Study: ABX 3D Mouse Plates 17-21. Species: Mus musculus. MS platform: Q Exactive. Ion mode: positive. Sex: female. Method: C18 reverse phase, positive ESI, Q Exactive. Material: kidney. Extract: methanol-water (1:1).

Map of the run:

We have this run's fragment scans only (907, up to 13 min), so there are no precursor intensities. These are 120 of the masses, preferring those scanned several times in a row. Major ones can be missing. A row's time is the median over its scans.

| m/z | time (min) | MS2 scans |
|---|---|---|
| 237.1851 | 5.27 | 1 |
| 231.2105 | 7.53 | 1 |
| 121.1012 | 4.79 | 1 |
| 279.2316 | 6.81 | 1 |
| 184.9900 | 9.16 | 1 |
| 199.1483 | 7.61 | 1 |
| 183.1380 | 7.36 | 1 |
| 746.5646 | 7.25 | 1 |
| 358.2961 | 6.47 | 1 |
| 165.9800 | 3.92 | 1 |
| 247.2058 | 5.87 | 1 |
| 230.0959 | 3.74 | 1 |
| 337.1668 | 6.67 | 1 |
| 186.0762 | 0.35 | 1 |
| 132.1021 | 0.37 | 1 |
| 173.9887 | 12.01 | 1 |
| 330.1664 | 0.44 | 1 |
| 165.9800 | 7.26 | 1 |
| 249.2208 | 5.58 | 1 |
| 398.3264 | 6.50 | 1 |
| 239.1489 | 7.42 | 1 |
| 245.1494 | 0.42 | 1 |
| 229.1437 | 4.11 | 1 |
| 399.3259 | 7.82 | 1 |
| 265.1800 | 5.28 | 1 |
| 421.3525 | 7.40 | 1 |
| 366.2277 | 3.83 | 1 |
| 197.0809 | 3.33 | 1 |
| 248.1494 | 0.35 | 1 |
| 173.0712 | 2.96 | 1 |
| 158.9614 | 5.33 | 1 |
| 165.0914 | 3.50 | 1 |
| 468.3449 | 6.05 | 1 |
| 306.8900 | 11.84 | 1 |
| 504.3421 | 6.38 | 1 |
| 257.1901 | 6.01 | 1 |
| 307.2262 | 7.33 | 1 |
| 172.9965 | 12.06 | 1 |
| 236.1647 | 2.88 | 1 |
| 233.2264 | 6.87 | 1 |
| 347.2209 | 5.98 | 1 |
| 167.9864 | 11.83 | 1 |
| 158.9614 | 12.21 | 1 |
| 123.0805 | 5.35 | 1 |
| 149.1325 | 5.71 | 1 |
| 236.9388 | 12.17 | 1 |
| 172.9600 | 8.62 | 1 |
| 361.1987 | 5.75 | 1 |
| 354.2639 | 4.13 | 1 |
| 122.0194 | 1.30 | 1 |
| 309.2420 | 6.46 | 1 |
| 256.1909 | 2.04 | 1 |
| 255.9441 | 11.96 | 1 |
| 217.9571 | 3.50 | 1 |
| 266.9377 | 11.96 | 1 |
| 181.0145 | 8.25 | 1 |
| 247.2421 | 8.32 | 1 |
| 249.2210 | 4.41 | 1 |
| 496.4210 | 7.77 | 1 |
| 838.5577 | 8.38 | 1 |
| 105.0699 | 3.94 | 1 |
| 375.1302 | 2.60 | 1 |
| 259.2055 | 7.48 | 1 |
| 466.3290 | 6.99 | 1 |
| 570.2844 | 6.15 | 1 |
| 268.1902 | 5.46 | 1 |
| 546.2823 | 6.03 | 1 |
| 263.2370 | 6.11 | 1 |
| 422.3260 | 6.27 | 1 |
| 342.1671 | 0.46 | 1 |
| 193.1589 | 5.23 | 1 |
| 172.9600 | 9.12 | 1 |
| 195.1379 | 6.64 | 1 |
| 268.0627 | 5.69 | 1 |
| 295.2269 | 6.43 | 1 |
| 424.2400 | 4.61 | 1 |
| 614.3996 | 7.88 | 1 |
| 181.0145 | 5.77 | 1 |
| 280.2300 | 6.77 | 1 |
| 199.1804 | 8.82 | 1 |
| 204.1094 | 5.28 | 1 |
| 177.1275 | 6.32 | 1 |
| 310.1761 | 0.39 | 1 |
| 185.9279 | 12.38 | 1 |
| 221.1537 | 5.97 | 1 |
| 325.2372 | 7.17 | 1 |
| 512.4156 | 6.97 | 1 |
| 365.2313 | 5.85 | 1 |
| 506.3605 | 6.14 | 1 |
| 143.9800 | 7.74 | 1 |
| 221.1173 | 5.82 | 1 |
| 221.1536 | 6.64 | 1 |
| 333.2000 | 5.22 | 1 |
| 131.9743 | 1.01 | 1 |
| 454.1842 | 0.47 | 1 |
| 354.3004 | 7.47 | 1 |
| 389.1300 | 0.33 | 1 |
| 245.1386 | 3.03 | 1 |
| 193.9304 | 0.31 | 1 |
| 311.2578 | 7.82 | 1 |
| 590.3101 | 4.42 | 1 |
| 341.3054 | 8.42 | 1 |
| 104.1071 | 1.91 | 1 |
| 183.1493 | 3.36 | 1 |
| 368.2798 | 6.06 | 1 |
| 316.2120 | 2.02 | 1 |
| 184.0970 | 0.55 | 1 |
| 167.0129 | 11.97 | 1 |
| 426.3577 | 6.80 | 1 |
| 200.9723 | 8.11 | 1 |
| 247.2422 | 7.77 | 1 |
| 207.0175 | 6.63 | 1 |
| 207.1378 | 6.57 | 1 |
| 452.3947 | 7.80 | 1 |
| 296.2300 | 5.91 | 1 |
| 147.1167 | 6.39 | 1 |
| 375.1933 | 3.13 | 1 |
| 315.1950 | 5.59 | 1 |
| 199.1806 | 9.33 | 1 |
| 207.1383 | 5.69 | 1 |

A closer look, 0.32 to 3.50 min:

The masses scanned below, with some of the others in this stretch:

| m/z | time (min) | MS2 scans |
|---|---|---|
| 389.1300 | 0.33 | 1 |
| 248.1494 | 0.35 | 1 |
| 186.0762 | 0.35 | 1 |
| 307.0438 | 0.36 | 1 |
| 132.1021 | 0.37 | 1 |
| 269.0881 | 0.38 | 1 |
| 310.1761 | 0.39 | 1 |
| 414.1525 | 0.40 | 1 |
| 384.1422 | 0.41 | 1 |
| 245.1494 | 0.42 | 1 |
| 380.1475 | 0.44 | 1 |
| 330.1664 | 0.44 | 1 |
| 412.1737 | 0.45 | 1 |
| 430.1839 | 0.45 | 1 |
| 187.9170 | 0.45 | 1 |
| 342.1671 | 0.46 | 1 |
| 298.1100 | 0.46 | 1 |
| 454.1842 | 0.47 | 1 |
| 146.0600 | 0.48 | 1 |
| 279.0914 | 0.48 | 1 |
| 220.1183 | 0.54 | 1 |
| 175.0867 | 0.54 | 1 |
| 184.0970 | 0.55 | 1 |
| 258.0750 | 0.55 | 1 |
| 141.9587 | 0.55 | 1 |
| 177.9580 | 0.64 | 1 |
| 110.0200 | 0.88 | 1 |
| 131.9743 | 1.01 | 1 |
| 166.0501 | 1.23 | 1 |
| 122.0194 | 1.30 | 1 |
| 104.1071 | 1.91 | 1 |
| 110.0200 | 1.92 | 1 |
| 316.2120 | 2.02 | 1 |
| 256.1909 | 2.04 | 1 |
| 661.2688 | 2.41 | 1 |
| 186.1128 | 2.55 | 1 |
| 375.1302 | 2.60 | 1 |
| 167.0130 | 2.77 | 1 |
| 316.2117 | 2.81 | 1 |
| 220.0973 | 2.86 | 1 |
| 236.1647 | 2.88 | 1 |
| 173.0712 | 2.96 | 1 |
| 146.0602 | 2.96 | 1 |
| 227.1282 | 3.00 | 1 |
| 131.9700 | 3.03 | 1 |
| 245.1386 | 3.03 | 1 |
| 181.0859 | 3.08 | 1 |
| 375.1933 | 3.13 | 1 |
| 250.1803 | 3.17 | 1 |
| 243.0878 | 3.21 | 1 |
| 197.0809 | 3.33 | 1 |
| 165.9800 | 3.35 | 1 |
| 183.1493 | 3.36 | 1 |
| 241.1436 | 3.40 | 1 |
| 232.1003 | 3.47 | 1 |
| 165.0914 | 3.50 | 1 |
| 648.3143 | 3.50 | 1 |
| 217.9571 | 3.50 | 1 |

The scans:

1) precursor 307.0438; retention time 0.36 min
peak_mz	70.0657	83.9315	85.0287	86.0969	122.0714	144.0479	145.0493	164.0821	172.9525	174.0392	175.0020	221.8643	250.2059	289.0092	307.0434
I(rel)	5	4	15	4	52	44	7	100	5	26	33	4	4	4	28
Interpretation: Mass differences fit C5H8O4 to 175.0020. Likely Inosine, O=c1nc[nH]c2c1ncn2C1OC(CO)C(O)C1O (C10H12N4O5, [M+K]+). Another ion of the same compound would help confirm this. Estimated probability 0.84.

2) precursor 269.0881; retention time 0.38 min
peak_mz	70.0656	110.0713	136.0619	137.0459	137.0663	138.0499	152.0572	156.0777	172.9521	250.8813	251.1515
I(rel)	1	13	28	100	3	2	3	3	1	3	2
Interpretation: Comes out with scan 1, and together they fit one molecule, C10H12N4O5, as [M+K]+ there and [M+H]+ here. Mass differences fit C5H8O4 to 137.0459. Assigned ions: 137.0459 C5H5N4O+, 110.0713 C5H8N3+. Likely Inosine, O=c1nc[nH]c2c1ncn2C1OC(CO)C(O)C1O (C10H12N4O5, [M+H]+). Estimated probability 0.90. Class: Purine nucleosides.
Possible structures for C10H12N4O5 [M+H]+ (probability): Inosine, O=c1nc[nH]c2c1ncn2C1OC(CO)C(O)C1O, p=90%; something else, p=10%

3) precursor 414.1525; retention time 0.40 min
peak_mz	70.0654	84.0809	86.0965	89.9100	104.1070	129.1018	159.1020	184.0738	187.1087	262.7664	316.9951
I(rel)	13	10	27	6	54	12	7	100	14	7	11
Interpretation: Fragment formulas: 184.0738 C5H15NO4P+, 159.1020 C8H15O3+, 104.1070 C5H14NO+, 86.0965 C5H12N+, 84.0809 C5H10N+, 70.0654 C4H8N+. Tentative composition C15H29NO10P+. Estimated probability 0.76. Class: Glycerophospholipids.

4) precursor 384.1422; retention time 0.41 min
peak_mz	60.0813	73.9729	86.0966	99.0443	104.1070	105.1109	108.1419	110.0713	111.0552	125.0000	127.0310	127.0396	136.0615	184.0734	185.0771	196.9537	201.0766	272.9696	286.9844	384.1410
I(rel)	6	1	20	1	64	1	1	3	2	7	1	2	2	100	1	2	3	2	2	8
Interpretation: Fragment formulas: 184.0734 C5H15NO4P+, 104.1070 C5H14NO+. A weak lead: LPC 6:2;O2, C14H26NO9P, [M+H]+. Estimated probability 0.69.

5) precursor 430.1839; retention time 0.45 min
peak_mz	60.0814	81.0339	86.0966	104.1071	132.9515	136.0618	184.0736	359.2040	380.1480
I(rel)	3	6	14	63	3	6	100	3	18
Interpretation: Tentative composition C16H33NO10P+. Another ion of the same compound would help confirm this. Estimated probability 0.77.

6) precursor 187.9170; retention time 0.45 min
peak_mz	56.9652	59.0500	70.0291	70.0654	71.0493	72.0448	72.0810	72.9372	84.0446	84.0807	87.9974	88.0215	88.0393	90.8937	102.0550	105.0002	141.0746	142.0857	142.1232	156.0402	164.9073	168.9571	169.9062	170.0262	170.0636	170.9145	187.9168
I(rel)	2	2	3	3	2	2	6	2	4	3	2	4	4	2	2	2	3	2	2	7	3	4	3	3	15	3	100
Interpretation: Mass differences fit H2O to 169.9062.

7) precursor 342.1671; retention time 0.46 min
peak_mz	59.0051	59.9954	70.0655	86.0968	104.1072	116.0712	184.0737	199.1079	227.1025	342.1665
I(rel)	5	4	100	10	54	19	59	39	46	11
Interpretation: Low-mass fragments fit 116.0712 C5H10NO2+, 104.1072 C5H14NO+, 86.0968 C5H12N+, 70.0655 C4H8N+. Candidate ion formulas, none certain: C13H29NO7P+, score 0.40.

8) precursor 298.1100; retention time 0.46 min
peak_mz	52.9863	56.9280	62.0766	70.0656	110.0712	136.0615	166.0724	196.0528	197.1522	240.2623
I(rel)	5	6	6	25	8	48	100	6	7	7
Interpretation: Low-mass fragments fit 166.0724 C6H8N5O+, 70.0656 C4H8N+.

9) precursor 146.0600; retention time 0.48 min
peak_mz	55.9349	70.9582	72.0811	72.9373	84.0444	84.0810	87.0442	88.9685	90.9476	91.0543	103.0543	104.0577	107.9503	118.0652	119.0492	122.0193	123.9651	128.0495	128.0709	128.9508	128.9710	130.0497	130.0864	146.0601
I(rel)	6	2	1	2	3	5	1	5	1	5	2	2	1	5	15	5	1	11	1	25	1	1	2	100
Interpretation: Mass differences fit H2O to 128.0495, HCN to 119.0492, CO to 118.0652. Assigned product ions: 128.0495 C9H6N+, 119.0492 C8H7O+, 118.0652 C8H8N+, 91.0543 C7H7+. The ion is C9H8NO+.

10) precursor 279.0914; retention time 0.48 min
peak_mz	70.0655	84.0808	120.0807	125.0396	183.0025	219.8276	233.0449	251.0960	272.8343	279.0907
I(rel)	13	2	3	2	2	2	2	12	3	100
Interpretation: Mass differences fit CO to 251.0960. Low-mass fragments fit 120.0807 C8H10N+, 84.0808 C5H10N+, 70.0655 C4H8N+. Candidate ion formulas, none certain: C12H15N4O2S+, score 0.30.

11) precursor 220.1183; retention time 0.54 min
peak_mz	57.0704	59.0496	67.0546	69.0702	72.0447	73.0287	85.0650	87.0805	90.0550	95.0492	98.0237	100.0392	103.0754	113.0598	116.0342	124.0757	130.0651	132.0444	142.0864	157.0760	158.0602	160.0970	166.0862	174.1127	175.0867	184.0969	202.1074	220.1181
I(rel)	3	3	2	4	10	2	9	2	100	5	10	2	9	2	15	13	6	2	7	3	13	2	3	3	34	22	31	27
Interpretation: Neutral losses: H2O (water) to 202.1074, H4O2 (two waters) to 184.0969. pantothenic acid, C9H17NO5, [M+H]+, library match (level 2). SMILES CC(C)(CO)C(O)C(=O)NCCC(=O)O

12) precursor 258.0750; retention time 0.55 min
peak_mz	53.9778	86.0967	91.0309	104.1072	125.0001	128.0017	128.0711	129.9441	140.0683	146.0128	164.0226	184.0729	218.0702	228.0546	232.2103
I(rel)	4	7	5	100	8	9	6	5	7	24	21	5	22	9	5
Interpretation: Appears at about the same time as scan 11, and together they fit one molecule, C9H17NO5, as [M+H]+ there and [M+K]+ here. From this scan alone: Low-mass fragments fit 128.0711 C6H10NO2+, 104.1072 C5H14NO+, 86.0967 C5H12N+.

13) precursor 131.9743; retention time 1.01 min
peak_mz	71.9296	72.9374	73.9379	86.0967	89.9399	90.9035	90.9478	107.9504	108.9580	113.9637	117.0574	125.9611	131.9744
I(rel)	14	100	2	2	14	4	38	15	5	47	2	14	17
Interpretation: Reads as inorganic or metal-containing ion. Estimated probability 0.80.

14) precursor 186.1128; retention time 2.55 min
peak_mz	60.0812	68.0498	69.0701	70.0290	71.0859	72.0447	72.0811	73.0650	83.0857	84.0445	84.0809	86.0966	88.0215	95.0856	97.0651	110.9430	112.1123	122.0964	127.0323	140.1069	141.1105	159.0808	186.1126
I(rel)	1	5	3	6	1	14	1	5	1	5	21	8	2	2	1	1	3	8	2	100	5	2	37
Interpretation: Fragments: 140.1069 C8H14NO+, 84.0809 C5H10N+. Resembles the [M+H]+ spectrum of 2-methyl-2-(piperidin-1-yl)propanoic acid (CC(C)(C(=O)O)N1CCCCC1, m/z 172.1332); the precursor differs by +O -H2. 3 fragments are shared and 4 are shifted. Ion C9H16NO3+, neutral C9H15NO3. The link is tentative.

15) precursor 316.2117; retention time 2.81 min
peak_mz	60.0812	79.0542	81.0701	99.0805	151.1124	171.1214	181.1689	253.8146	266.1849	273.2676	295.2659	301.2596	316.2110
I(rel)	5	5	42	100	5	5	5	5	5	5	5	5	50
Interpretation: Fragment formulas: 99.0805 C6H11O+, 81.0701 C6H9+. The ion is C16H30NO5+. Estimated probability 0.99.

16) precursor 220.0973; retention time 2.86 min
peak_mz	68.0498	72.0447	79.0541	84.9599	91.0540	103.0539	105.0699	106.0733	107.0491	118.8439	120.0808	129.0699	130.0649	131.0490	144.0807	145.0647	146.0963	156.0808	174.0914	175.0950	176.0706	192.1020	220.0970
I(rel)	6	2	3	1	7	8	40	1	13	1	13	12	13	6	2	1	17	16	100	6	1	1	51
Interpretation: Assigned product ions: 174.0914 C11H12NO+, 146.0963 C10H12N+, 105.0699 C8H9+. The ion is C12H14NO3+. Estimated probability 0.99.

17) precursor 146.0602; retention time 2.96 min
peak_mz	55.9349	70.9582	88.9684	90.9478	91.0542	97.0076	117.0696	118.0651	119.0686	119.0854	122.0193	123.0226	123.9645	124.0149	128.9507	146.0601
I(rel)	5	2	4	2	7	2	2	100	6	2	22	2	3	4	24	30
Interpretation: Assigned ions: 118.0651 C8H8N+, 91.0542 C7H7+. The ion is C9H8NO+. Estimated probability 1.00.

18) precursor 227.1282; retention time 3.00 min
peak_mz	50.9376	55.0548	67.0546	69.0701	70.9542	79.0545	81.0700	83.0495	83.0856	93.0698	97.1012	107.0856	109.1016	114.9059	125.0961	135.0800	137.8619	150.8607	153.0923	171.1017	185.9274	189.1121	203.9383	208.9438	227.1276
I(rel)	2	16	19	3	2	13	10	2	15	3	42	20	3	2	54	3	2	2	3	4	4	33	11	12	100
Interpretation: Assigned product ions: 189.1121 C9H17O4+, 125.0961 C8H13O+, 107.0856 C8H11+, 97.1012 C7H13+. The ion is C12H19O4+. Estimated probability 0.99.

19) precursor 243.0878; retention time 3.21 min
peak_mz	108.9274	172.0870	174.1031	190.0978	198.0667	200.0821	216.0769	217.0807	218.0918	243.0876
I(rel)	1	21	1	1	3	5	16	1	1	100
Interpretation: Assigned product ions: 216.0769 C11H10N3O2+, 172.0870 C10H10N3+. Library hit: lumichrome; C12H10N4O2; [M+H]+; Cc1cc2nc3nc(O)nc(O)c3nc2cc1C.

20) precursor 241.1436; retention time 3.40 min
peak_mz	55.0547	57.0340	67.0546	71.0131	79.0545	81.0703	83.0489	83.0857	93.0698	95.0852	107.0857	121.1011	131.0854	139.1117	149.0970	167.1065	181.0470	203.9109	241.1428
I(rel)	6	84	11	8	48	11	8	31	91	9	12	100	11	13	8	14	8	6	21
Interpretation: Peaks explained: 121.1011 C9H13+, 93.0698 C7H9+. The ion is C13H21O4+. Estimated probability 0.99.

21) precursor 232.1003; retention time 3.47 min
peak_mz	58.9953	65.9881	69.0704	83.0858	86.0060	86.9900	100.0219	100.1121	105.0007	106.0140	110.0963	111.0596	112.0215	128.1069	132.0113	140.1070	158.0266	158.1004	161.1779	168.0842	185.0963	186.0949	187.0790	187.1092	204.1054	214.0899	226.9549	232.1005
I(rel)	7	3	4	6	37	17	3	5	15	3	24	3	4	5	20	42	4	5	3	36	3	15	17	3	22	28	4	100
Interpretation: Peaks explained: 214.0899 C10H16NO2S+, 168.0842 C9H14NS+, 140.1070 C8H14NO+, 86.0060 C3H4NS+. Tentative composition C10H18NO3S+. Estimated probability 0.66.
Possible structures for C10H17NO3S [M+H]+ (probability): CCCCCC(=O)C1NC(C(=O)O)CS1 (in silico), p=17%; something else, p=83%

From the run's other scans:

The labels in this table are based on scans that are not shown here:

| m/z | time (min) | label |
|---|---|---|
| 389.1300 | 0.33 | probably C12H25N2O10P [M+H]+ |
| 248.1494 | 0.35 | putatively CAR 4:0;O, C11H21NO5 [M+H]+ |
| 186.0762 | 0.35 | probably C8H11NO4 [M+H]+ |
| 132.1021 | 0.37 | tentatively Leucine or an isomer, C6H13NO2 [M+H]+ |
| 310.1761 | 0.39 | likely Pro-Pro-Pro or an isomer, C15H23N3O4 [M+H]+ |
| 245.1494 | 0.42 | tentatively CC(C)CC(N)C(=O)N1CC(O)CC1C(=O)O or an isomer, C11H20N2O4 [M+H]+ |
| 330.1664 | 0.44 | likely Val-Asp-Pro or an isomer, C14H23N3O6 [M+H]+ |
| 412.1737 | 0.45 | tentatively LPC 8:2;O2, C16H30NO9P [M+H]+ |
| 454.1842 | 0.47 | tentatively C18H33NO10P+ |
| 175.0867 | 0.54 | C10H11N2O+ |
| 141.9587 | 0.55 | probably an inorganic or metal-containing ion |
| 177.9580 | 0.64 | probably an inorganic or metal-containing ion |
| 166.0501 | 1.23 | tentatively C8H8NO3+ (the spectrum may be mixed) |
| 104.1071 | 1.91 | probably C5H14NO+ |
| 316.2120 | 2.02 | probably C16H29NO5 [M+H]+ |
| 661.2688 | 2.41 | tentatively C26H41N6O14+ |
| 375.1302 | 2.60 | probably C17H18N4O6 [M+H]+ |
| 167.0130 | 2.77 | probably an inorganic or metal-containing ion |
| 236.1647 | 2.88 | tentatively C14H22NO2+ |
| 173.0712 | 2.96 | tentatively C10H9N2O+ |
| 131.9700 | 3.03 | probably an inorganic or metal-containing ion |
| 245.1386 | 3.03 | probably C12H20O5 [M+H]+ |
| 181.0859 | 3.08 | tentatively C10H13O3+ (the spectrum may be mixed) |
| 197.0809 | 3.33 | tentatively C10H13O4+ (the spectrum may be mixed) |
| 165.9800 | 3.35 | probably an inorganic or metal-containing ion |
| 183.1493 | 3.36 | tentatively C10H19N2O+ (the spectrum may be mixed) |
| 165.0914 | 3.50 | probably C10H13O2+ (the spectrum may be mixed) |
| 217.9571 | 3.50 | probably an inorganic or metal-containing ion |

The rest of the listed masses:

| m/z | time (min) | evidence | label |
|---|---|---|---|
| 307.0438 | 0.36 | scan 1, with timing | probably [M+K]+ of the molecule that gives 269.0881 (likely Inosine) |
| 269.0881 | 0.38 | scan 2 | likely Inosine, C10H12N4O5 [M+H]+ |
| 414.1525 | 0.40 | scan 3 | tentatively C15H29NO10P+ |
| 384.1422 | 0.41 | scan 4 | tentatively LPC 6:2;O2, C14H26NO9P [M+H]+ |
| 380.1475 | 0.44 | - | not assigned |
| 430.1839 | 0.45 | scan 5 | tentatively C16H33NO10P+ |
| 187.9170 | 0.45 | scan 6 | not assigned |
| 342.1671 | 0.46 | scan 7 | not assigned |
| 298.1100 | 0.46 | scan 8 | not assigned |
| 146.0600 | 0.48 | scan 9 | probably C9H8NO+ |
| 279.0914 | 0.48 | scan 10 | not assigned |
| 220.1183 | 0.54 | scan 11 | putatively pantothenic acid, C9H17NO5 [M+H]+ |
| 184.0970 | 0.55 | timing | probably [M+H-2H2O]+ of the molecule that gives 220.1183 (putatively pantothenic acid) |
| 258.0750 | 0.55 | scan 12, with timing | probably [M+K]+ of the molecule that gives 220.1183 (putatively pantothenic acid) |
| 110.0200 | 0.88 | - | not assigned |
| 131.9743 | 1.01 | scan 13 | probably an inorganic or metal-containing ion |
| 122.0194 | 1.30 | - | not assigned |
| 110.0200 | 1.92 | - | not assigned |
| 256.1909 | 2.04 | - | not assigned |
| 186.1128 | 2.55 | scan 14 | probably C9H15NO3 [M+H]+ |
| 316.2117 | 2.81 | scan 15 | C16H30NO5+ |
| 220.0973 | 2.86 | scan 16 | C12H14NO3+ |
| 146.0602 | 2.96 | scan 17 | C9H8NO+ |
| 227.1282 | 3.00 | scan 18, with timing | probably [M+H-H2O]+ of the molecule that gives 245.1386 (C12H20O5) |
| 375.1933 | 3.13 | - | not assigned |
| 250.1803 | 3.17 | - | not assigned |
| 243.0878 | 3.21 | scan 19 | putatively lumichrome, C12H10N4O2 [M+H]+ |
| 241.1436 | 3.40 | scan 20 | C13H21O4+ |
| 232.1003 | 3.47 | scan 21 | tentatively C10H18NO3S+ |
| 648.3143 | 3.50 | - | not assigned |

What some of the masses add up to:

- At 0.38 min, 2 masses probably come from one molecule, likely Inosine (C10H12N4O5): 269.0881 [M+H]+ and 307.0438 [M+K]+.
- At 0.54 min, 3 masses probably come from one molecule, putatively pantothenic acid (C9H17NO5): 220.1183 [M+H]+, 258.0750 [M+K]+ and 184.0970 [M+H-2H2O]+.
- At 3.03 min, 2 masses probably come from one molecule, C12H20O5: 245.1386 [M+H]+ and 227.1282 [M+H-H2O]+.